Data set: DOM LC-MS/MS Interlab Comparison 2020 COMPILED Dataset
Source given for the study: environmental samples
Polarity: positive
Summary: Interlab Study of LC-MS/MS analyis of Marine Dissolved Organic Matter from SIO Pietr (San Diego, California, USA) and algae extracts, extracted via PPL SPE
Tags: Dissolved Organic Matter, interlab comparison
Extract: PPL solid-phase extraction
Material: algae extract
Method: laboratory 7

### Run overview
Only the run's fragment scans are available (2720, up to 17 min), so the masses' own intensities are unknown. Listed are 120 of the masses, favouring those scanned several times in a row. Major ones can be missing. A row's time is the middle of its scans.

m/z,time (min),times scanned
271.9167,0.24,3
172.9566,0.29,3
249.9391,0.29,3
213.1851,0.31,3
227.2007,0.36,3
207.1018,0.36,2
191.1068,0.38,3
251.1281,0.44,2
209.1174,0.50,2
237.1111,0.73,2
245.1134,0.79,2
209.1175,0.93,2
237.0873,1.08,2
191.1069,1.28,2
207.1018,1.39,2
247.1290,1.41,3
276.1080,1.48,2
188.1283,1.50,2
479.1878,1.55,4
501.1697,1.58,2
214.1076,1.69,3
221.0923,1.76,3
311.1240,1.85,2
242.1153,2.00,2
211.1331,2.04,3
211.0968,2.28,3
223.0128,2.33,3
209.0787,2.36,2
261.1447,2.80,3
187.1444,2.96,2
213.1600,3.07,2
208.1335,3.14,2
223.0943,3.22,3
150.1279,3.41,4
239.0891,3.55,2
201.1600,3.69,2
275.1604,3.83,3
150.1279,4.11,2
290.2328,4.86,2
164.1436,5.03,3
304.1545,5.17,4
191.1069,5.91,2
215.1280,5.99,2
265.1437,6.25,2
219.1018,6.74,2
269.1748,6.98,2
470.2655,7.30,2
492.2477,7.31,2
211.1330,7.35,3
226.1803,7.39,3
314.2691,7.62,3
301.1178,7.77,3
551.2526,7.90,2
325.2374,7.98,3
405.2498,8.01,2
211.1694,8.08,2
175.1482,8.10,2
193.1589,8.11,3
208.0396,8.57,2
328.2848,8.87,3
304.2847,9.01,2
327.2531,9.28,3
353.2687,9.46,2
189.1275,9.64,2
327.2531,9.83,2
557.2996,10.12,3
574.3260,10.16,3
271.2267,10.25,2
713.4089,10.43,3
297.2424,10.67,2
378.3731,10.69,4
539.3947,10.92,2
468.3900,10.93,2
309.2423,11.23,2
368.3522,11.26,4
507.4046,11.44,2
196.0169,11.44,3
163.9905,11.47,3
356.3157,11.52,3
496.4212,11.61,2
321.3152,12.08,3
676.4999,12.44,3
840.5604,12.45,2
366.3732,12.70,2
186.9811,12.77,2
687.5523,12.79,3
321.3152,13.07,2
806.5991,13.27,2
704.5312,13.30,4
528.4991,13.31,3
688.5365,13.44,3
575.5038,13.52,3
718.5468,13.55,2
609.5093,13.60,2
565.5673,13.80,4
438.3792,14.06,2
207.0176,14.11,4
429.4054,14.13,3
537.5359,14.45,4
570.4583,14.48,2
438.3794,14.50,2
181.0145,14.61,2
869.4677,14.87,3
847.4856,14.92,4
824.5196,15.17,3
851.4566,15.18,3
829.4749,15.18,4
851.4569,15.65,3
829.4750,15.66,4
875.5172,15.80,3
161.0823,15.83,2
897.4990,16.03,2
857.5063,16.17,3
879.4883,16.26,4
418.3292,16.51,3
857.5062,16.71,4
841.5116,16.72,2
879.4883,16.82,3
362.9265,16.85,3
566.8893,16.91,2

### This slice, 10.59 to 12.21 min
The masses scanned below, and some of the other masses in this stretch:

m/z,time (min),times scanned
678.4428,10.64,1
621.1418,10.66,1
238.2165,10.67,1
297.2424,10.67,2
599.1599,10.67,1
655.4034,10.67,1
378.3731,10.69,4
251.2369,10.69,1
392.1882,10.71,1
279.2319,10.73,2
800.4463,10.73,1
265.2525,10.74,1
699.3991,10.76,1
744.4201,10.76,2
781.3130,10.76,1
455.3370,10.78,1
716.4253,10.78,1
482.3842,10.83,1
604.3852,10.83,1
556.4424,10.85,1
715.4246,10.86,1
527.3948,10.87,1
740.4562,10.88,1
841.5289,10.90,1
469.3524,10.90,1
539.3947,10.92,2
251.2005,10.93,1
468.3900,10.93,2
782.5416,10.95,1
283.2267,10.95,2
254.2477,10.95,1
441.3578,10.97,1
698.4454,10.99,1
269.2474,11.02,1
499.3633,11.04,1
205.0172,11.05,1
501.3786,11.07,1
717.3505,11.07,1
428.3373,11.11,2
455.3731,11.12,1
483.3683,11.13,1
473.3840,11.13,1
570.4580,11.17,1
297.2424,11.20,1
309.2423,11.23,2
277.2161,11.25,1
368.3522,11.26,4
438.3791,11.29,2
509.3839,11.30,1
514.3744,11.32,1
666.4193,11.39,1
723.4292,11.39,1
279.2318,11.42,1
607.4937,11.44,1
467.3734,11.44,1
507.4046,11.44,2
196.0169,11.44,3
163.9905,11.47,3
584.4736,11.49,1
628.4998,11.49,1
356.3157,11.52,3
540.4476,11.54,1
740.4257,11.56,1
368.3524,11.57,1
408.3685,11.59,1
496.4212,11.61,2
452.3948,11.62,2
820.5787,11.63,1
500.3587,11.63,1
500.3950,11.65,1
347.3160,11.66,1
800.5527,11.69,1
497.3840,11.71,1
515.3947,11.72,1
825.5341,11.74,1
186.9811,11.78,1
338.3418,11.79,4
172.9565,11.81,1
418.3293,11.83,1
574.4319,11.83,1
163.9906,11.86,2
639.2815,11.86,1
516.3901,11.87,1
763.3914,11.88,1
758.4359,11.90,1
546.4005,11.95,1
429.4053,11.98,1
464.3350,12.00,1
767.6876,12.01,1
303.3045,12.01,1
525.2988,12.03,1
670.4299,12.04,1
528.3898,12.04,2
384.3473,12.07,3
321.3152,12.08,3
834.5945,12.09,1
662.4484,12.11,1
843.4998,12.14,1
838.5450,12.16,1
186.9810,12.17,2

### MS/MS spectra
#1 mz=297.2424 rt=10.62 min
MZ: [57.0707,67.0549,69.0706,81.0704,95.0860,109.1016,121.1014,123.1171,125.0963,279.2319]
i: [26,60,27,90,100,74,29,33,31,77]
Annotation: Ion formula C18H33O3+; adduct and structure open. (p = 1.00).
Annotated peaks: 57.0707: C4H9+; 67.0549: C5H7+; 69.0706: C5H9+; 81.0704: C6H9+; 95.0860: C7H11+; 109.1016: C8H13+; 121.1014: C9H13+; 123.1171: C9H15+; 125.0963: C8H13O+; 279.2319: C18H31O2+

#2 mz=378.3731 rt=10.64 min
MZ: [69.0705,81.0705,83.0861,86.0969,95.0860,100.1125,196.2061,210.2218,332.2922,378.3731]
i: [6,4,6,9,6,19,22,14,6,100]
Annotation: Tentative composition C25H48NO+. (p = 0.90).
Annotated peaks: 69.0705: C5H9+; 81.0705: C6H9+; 83.0861: C6H11+; 86.0969: C5H12N+; 95.0860: C7H11+; 100.1125: C6H14N+; 196.2061: C13H26N+; 210.2218: C14H28N+; 378.3731: C25H48NO+ precursor

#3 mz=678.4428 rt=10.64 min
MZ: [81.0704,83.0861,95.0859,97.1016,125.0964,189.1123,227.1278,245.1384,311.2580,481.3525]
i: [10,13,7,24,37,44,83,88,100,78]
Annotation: Ion C34H64NO12+, likely [M+NH4]+ of C34H60O12; structure open. (p = 0.96).
Annotated peaks: 81.0704: C6H9+; 83.0861: C6H11+; 95.0859: C7H11+; 97.1016: C7H13+; 125.0964: C8H13O+; 189.1123: C9H17O4+; 227.1278: C12H19O4+; 245.1384: C12H21O5+; 311.2580: C19H35O3+; 481.3525: C28H49O6+

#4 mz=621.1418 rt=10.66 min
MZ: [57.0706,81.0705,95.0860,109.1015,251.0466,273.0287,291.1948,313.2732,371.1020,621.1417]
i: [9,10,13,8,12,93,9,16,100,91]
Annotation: Ion C30H32NaO9P2+, likely [M+Na]+ of C30H32O9P2; structure open. Another ion of the same compound would help confirm this. (p = 0.91).
Annotated peaks: 57.0706: C4H9+; 81.0705: C6H9+; 95.0860: C7H11+; 109.1015: C8H13+; 621.1417: C30H32NaO9P2+ precursor

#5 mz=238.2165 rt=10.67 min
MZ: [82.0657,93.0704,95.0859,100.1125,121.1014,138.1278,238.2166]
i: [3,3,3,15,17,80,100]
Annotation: Ion formula C15H28NO+; adduct and structure open. (p = 1.00).
Annotated peaks: 100.1125: C6H14N+; 121.1014: C9H13+; 138.1278: C9H16N+; 238.2166: C15H28NO+ precursor

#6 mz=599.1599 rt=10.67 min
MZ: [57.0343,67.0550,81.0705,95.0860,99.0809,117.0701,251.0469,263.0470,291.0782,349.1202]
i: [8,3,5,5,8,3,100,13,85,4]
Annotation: Appears at about the same time as scan 4, and the two masses fit one molecule, C30H32O9P2, as [M+Na]+ there and [M+H]+ here. The ion is then C30H33O9P2+.
Annotated peaks: 57.0343: C3H5O+; 81.0705: C6H9+; 95.0860: C7H11+; 99.0809: C6H11O+; 251.0469: C12H12O4P+; 263.0470: C13H12O4P+; 291.0782: C15H16O4P+; 349.1202: C18H22O5P+
Ranked candidates for C30H32O9P2 [M+H]+: CC(COP(=O)(Oc1ccccc1)Oc1ccccc1)OC(C)COP(=O)(Oc1ccccc1)Oc1ccccc1 0.11; O=P(OCCCOCCCOP(=O)(Oc1ccccc1)Oc1ccccc1)(Oc1ccccc1)Oc1ccccc1 (in silico) 0.06; CC(COCC(C)OP(=O)(Oc1ccccc1)Oc1ccccc1)OP(=O)(Oc1ccccc1)Oc1ccccc1 (in silico) 0.04; not listed 0.79

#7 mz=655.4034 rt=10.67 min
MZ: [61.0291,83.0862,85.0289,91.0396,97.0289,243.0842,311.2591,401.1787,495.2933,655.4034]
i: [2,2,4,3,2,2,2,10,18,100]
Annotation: By mass alone: 97.0289 C5H5O2+, 91.0396 C3H7O3+, 85.0289 C4H5O2+, 83.0862 C6H11+. Candidate ion formulas, none certain: C33H60NaO11+ 0.29. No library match.

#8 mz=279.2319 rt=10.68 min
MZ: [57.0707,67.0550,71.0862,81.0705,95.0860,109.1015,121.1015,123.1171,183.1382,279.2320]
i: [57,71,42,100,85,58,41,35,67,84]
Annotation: Ion formula C18H31O2+; adduct and structure open. (p = 1.00).
Annotated peaks: 57.0707: C4H9+; 67.0550: C5H7+; 71.0862: C5H11+; 81.0705: C6H9+; 95.0860: C7H11+; 109.1015: C8H13+; 121.1015: C9H13+; 123.1171: C9H15+; 183.1382: C11H19O2+; 279.2320: C18H31O2+ precursor

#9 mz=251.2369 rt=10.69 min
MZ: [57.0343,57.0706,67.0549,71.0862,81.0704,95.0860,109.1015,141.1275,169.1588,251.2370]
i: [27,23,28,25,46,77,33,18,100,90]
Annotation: Ion formula C17H31O+; adduct and structure open. (p = 1.00). Class: Organooxygen compounds.
Annotated peaks: 57.0343: C3H5O+; 57.0706: C4H9+; 67.0549: C5H7+; 71.0862: C5H11+; 81.0704: C6H9+; 95.0860: C7H11+; 109.1015: C8H13+; 141.1275: C9H17O+; 169.1588: C11H21O+; 251.2370: C17H31O+ precursor

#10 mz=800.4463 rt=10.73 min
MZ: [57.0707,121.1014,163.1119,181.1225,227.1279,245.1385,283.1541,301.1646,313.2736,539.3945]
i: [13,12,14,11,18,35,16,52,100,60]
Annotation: Tentative composition C37H70NO15S+. (p = 0.75).
Annotated peaks: 57.0707: C4H9+; 121.1014: C9H13+; 163.1119: C11H15O+; 181.1225: C11H17O2+; 227.1279: C12H19O4+; 245.1385: C12H21O5+; 283.1541: C15H23O5+; 301.1646: C15H25O6+

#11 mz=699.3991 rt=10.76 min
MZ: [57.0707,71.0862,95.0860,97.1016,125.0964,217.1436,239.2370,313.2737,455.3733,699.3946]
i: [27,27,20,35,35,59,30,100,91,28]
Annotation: By mass alone: 125.0964 C8H13O+, 97.1016 C7H13+, 95.0860 C7H11+, 71.0862 C5H11+. No confident formula. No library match.

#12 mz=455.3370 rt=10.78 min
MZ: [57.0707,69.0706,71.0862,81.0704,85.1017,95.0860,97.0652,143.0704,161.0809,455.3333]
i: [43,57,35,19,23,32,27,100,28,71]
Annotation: By mass alone: 143.0704 C7H11O3+, 97.0652 C6H9O+, 95.0860 C7H11+, 85.1017 C6H13+, 81.0704 C6H9+, 71.0862 C5H11+, 69.0706 C5H9+. No confident formula. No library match.

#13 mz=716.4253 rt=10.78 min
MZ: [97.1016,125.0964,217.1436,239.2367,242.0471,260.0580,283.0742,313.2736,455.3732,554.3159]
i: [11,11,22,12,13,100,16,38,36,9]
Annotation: By mass alone: 125.0964 C8H13O+, 97.1016 C7H13+. No confident formula. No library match.

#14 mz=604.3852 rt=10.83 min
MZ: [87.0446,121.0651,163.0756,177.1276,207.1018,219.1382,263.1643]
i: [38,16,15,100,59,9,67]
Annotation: Likely Cc1cc(CCC(=O)OCCOCCOCCOC(=O)CCc2cc(C)c(O)c(C(C)(C)C)c2)cc(C(C)(C)C)c1O (C34H50O8, [M+NH4]+). (p = 0.85).
Annotated peaks: 87.0446: C4H7O2+; 121.0651: C8H9O+; 163.0756: C10H11O2+; 177.1276: C12H17O+ (*Cc1cc(C)c(O)c(C(C)(C)C)c1); 207.1018: C12H15O3+; 219.1382: C14H19O2+ (*C(=O)CCc1cc(C)c(O)c(C(C)(C)C)c1); 263.1643: C16H23O3+ (*CCOC(=O)CCc1cc(C)c(O)c(C(C)(C)C)c1)
Ranked candidates for C34H50O8 [M+NH4]+: Cc1cc(CCC(=O)OCCOCCOCCOC(=O)CCc2cc(C)c(O)c(C(C)(C)C)c2)cc(C(C)(C)C)c1O 0.85; not listed 0.15

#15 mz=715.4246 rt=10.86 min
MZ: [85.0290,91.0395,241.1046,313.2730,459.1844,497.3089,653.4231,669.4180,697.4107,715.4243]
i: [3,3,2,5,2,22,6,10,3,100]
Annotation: By mass alone: 91.0395 C3H7O3+, 85.0290 C4H5O2+. No confident formula. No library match.

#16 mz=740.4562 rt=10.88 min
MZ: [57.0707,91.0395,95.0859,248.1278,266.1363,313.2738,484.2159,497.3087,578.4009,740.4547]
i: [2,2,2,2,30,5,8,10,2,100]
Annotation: By mass alone: 95.0859 C7H11+, 91.0395 C3H7O3+. No confident formula. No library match.

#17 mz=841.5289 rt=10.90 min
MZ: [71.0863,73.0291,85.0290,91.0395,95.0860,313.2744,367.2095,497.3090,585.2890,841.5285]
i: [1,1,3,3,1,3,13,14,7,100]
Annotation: By mass alone: 95.0860 C7H11+, 91.0395 C3H7O3+, 85.0290 C4H5O2+, 73.0291 C3H5O2+, 71.0863 C5H11+. No confident formula. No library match.

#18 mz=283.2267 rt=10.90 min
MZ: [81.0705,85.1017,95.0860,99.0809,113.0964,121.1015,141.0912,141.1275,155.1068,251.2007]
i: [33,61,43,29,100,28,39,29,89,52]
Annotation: A weak lead: FA 16:2;O methyl ester, C17H30O3, [M+H]+. (p = 0.60).
Annotated peaks: 81.0705: C6H9+; 85.1017: C6H13+; 95.0860: C7H11+; 99.0809: C6H11O+; 113.0964: C7H13O+; 121.1015: C9H13+; 141.0912: C8H13O2+; 141.1275: C9H17O+; 155.1068: C9H15O2+; 251.2007: C16H27O2+

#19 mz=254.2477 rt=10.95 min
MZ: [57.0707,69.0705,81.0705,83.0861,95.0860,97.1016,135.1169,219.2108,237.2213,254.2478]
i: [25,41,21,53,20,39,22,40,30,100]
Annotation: Ion C16H32NO+, likely [M+H]+ of C16H31NO; structure open. (p = 0.75).
Annotated peaks: 57.0707: C4H9+; 69.0705: C5H9+; 81.0705: C6H9+; 83.0861: C6H11+; 95.0860: C7H11+; 97.1016: C7H13+; 135.1169: C10H15+; 219.2108: C16H27+; 237.2213: C16H29O+; 254.2478: C16H32NO+ precursor

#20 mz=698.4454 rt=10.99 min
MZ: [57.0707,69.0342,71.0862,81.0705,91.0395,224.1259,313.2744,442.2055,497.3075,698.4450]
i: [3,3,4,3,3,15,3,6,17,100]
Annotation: By mass alone: 91.0395 C3H7O3+, 81.0705 C6H9+, 71.0862 C5H11+, 69.0342 C4H5O+. No confident formula. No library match.

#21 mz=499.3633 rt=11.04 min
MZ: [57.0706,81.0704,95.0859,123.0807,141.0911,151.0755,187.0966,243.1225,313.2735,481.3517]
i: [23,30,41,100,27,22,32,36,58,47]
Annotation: Tentative composition C28H51O7+.
Annotated peaks: 57.0706: C4H9+; 81.0704: C6H9+; 95.0859: C7H11+; 123.0807: C8H11O+; 141.0911: C8H13O2+; 151.0755: C9H11O2+; 187.0966: C9H15O4+; 243.1225: C12H19O5+

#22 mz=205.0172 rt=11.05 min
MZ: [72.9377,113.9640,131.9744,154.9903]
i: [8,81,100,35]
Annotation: Likely inorganic or metal-containing ion. (p = 0.80)

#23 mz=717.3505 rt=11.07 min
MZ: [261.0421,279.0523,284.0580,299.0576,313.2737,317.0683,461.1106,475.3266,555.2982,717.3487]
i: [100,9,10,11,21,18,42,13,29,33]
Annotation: Neutral losses: C6H10O5 to 555.2982. No confident formula. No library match.

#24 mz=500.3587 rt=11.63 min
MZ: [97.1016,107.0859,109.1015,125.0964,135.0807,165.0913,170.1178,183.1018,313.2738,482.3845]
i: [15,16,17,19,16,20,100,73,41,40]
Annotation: Tentative composition C27H50NO7+. (p = 0.55).
Annotated peaks: 97.1016: C7H13+; 107.0859: C8H11+; 109.1015: C8H13+; 125.0964: C8H13O+; 135.0807: C9H11O+; 165.0913: C10H13O2+; 170.1178: C9H16NO2+; 183.1018: C10H15O3+; 313.2738: C19H37O3+

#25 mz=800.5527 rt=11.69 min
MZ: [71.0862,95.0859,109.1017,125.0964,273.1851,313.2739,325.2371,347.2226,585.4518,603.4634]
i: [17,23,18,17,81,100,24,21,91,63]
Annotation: Tentative composition C43H78NO12+. Another ion of the same compound would help confirm this. (p = 0.61).
Annotated peaks: 71.0862: C5H11+; 95.0859: C7H11+; 109.1017: C8H13+; 125.0964: C8H13O+; 273.1851: C18H25O2+; 313.2739: C19H37O3+; 347.2226: C21H31O4+; 603.4634: C37H63O6+

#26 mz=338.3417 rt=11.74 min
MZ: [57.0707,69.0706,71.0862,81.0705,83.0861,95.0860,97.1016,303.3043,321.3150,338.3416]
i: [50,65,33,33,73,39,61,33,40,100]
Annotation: Ion C22H44NO+, likely [M+H]+ of C22H43NO; structure open. (p = 0.95).
Annotated peaks: 57.0707: C4H9+; 69.0706: C5H9+; 71.0862: C5H11+; 81.0705: C6H9+; 83.0861: C6H11+; 95.0860: C7H11+; 97.1016: C7H13+; 338.3416: C22H44NO+ precursor

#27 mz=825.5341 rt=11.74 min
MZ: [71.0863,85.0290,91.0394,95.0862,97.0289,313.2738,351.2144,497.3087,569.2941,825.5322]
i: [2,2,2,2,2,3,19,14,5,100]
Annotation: By mass alone: 97.0289 C5H5O2+, 95.0862 C7H11+, 91.0394 C3H7O3+, 85.0290 C4H5O2+. No confident formula. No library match.

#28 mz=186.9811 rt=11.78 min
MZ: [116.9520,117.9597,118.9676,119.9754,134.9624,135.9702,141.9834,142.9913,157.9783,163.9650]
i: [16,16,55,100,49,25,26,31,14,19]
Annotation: Likely inorganic or metal-containing ion. (p = 0.80)

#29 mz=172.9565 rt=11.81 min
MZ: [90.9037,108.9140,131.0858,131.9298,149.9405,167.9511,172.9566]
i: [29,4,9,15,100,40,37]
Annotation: Likely inorganic or metal-containing ion. (p = 0.80)

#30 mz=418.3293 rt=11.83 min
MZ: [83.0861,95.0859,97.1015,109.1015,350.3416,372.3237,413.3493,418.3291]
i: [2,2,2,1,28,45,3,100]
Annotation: Tentative composition C24H45NNaO3+. (p = 0.63).
Annotated peaks: 95.0859: C7H11+; 97.1015: C7H13+; 372.3237: C23H43NNaO+; 418.3291: C24H45NNaO3+ precursor

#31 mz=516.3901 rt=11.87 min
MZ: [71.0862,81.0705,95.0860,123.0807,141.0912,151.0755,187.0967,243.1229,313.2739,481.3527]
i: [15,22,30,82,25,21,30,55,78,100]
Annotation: Tentative composition C28H54NO7+.
Annotated peaks: 71.0862: C5H11+; 81.0705: C6H9+; 95.0860: C7H11+; 123.0807: C8H11O+; 141.0912: C8H13O2+; 151.0755: C9H11O2+; 187.0967: C9H15O4+; 243.1229: C12H19O5+; 313.2739: C19H37O3+; 481.3527: C28H49O6+

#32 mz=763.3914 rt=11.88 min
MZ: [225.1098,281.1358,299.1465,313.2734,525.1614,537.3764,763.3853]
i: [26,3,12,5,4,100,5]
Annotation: A weak lead: SQDG 26:1;O2, C35H64O14S, [M+Na]+. (p = 0.51).
Annotated peaks: 225.1098: C10H18NaO4+; 763.3853: C35H64NaO14S+ precursor

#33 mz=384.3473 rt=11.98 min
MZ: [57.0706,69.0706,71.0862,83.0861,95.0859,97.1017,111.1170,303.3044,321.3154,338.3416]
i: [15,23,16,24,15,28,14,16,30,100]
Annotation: Ion C23H46NO3+, likely [M+H]+ of C23H45NO3; structure open. (p = 0.96).
Annotated peaks: 57.0706: C4H9+; 69.0706: C5H9+; 71.0862: C5H11+; 83.0861: C6H11+; 95.0859: C7H11+; 97.1017: C7H13+; 111.1170: C8H15+; 321.3154: C22H41O+
Ranked candidates for C23H45NO3 [M+H]+: 23-amino-23-oxotricosanoic acid, NC(=O)CCCCCCCCCCCCCCCCCCCCCC(=O)O 0.14; not listed 0.86

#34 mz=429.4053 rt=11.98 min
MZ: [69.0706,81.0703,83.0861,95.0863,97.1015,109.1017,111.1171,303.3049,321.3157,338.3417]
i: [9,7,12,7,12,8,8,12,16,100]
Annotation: Tentative composition C25H53N2O3+. (p = 0.78).
Annotated peaks: 69.0706: C5H9+; 81.0703: C6H9+; 83.0861: C6H11+; 95.0863: C7H11+; 97.1015: C7H13+; 109.1017: C8H13+; 111.1171: C8H15+; 303.3049: C22H39+; 321.3157: C22H41O+; 338.3417: C22H44NO+

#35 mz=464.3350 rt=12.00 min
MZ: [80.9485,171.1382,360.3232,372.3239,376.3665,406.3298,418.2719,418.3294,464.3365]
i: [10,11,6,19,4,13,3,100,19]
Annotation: Tentative composition C25H47NNaO5+. (p = 0.68).
Annotated peaks: 171.1382: C10H19O2+; 372.3239: C23H43NNaO+; 406.3298: C23H45NNaO3+; 418.3294: C24H45NNaO3+; 464.3365: C25H47NNaO5+ precursor

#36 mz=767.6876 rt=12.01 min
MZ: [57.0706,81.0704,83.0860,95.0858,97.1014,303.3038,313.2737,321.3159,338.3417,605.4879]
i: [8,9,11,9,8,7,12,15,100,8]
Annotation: Tentative composition C46H91N2O6+. (p = 0.51).
Annotated peaks: 57.0706: C4H9+; 81.0704: C6H9+; 83.0860: C6H11+; 95.0858: C7H11+; 97.1014: C7H13+; 313.2737: C19H37O3+; 321.3159: C22H41O+; 338.3417: C22H44NO+

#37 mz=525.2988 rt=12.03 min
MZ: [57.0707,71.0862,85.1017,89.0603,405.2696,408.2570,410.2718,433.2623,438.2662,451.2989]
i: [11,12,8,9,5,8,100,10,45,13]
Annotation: Neutral losses: C2H2O3 to 451.2989. Candidate ion formulas, none certain: C27H45N2O6S+ 0.51. Under C27H45N2O6S+: fragment formulas: 451.2989 C25H43N2O3S+, 438.2662 C27H36NO4+, 433.2623 C22H41O6S+, 408.2570 C23H38NO3S+, 85.1017 C6H13+, 71.0862 C5H11+, 57.0707 C4H9+. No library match.

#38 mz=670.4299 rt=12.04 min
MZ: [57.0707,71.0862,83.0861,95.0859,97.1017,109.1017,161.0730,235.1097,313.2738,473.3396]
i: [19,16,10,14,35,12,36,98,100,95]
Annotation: Candidate ion formulas, none certain: C32H65NO11P+ 0.72. Under C32H65NO11P+: fragments: 473.3396 C26H50O5P+, 313.2738 C19H37O3+, 235.1097 C10H20O4P+, 109.1017 C8H13+, 97.1017 C7H13+, 95.0859 C7H11+, 83.0861 C6H11+, 71.0862 C5H11+, 57.0707 C4H9+. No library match.

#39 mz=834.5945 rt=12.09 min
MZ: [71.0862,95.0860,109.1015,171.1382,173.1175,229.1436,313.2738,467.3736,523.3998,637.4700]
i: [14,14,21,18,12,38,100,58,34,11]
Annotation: Ion C44H84NO13+, likely [M+NH4]+ of C44H80O13; structure open. (p = 0.82).
Annotated peaks: 71.0862: C5H11+; 95.0860: C7H11+; 109.1015: C8H13+; 171.1382: C10H19O2+; 173.1175: C9H17O3+; 229.1436: C12H21O4+; 313.2738: C19H37O3+; 467.3736: C28H51O5+; 523.3998: C31H55O6+

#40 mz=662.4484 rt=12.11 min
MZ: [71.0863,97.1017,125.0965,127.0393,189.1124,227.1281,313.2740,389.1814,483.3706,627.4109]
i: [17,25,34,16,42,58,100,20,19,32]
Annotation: Candidate ion formulas, none certain: C34H64NO11+ 0.69. The first would be C34H60O11 as [M+NH4]+. Under C34H64NO11+: assigned product ions: 627.4109 C34H59O10+, 483.3706 C28H51O6+, 389.1814 C18H29O9+, 313.2740 C19H37O3+, 227.1281 C12H19O4+, 189.1124 C9H17O4+, 127.0393 C6H7O3+, 125.0965 C8H13O+, 97.1017 C7H13+, 71.0863 C5H11+. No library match.

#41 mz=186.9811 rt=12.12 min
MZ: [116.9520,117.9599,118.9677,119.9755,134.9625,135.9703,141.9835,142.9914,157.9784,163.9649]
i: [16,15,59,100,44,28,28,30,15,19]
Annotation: Likely inorganic or metal-containing ion. (p = 0.80)

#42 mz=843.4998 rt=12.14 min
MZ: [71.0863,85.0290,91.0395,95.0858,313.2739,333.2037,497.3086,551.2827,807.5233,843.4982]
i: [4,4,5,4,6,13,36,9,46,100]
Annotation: By mass alone: 95.0858 C7H11+, 91.0395 C3H7O3+, 85.0290 C4H5O2+. No confident formula. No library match.

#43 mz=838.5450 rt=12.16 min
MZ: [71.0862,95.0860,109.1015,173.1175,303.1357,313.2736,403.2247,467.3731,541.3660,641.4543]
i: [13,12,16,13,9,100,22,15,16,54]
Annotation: By mass alone: 173.1175 C9H17O3+, 109.1015 C8H13+, 95.0860 C7H11+, 71.0862 C5H11+. No confident formula. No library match.

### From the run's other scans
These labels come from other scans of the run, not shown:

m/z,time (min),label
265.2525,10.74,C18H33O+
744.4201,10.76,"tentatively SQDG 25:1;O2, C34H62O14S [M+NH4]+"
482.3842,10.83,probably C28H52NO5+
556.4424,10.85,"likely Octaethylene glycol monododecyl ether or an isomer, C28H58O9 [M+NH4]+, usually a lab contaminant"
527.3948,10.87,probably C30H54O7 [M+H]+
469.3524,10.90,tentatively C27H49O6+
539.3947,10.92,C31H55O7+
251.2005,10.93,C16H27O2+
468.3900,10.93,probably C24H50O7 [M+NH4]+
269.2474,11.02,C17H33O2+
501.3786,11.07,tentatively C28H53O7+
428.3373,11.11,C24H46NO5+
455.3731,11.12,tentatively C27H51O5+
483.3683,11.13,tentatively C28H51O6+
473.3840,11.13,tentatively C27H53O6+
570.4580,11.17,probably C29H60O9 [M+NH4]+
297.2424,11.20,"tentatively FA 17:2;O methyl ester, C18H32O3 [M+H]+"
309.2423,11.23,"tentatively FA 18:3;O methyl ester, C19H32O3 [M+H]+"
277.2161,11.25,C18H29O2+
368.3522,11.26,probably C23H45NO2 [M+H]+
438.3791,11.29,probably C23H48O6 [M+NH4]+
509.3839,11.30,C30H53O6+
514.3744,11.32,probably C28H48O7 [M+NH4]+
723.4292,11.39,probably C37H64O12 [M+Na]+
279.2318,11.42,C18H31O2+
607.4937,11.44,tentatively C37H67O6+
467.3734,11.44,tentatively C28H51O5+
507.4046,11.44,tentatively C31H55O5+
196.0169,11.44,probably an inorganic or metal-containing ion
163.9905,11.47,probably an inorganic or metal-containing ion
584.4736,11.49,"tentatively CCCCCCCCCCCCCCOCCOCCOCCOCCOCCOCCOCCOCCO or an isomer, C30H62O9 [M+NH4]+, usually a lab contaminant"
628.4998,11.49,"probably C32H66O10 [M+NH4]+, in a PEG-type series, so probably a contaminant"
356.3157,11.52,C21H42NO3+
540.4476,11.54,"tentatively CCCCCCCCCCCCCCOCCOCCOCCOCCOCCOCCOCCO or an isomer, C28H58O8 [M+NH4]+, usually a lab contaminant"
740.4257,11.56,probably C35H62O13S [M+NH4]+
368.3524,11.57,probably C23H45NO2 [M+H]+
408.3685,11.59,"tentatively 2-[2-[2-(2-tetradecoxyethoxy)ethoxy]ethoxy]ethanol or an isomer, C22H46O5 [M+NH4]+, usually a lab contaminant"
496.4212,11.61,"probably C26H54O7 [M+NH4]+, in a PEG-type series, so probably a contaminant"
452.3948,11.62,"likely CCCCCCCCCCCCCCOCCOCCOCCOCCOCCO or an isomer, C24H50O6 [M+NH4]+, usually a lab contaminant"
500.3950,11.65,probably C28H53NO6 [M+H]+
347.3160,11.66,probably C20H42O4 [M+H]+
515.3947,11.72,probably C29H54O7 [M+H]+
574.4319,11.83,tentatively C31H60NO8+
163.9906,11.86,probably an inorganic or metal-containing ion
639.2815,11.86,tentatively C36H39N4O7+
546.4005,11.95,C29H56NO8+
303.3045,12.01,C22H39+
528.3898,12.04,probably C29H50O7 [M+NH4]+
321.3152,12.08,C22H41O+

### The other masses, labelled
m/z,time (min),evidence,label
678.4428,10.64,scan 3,probably C34H60O12 [M+NH4]+
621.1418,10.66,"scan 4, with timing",probably [M+Na]+ of the molecule that gives 599.1599 (C30H32O9P2)
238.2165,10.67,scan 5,C15H28NO+
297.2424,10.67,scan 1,C18H33O3+
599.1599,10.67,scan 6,probably C30H32O9P2 [M+H]+
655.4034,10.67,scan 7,unknown
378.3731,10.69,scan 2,tentatively C25H48NO+
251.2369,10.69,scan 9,C17H31O+
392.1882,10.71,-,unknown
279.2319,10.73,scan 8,C18H31O2+
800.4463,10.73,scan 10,tentatively C37H70NO15S+
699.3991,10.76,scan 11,unknown
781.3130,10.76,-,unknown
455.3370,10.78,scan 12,unknown
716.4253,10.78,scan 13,unknown
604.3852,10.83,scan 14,"likely Cc1cc(CCC(=O)OCCOCCOCCOC(=O)CCc2cc(C)c(O)c(C(C)(C)C)c2)cc(C(C)(C)C)c1O, C34H50O8 [M+NH4]+, usually a lab contaminant"
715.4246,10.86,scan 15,unknown
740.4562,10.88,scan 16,unknown
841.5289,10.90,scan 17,unknown
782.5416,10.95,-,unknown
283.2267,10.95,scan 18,"tentatively FA 16:2;O methyl ester, C17H30O3 [M+H]+"
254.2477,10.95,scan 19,probably C16H31NO [M+H]+
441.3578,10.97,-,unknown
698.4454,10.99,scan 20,unknown
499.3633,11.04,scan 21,tentatively C28H51O7+
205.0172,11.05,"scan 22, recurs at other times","probably an inorganic or metal-containing ion (perhaps background, or a peak's tail)"
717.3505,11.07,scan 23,unknown
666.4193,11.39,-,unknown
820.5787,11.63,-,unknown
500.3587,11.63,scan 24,tentatively C27H50NO7+
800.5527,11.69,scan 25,tentatively C43H78NO12+
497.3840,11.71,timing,probably [M+H-H2O]+ of the molecule that gives 515.3947 (C29H54O7)
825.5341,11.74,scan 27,unknown
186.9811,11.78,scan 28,probably an inorganic or metal-containing ion
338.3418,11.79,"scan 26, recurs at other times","probably C22H43NO [M+H]+ (perhaps background, or a peak's tail)"
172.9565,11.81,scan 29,probably an inorganic or metal-containing ion
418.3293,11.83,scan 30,tentatively C24H45NNaO3+
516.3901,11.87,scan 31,tentatively C28H54NO7+
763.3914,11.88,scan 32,"tentatively SQDG 26:1;O2, C35H64O14S [M+Na]+"
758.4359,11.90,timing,probably [M+NH4]+ of the molecule that gives 763.3914 (tentatively SQDG 26:1;O2)
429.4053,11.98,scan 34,tentatively C25H53N2O3+
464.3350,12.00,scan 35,tentatively C25H47NNaO5+
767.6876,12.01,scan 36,tentatively C46H91N2O6+
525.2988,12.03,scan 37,unknown
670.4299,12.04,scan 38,unknown
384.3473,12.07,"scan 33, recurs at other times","probably C23H45NO3 [M+H]+ (perhaps background, or a peak's tail)"
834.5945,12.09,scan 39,probably C44H80O13 [M+NH4]+
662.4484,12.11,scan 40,unknown
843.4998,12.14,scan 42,unknown
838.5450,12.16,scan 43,unknown
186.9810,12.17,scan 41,probably an inorganic or metal-containing ion

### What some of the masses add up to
- At 10.67 min, 2 masses probably come from one molecule, C30H32O9P2: 599.1599 [M+H]+ and 621.1418 [M+Na]+.
- At 11.72 min, 2 masses probably come from one molecule, C29H54O7: 515.3947 [M+H]+ and 497.3840 [M+H-H2O]+.
- At 11.88 min, 2 masses probably come from one molecule, tentatively SQDG 26:1;O2 (C35H64O14S): 763.3914 [M+Na]+ and 758.4359 [M+NH4]+.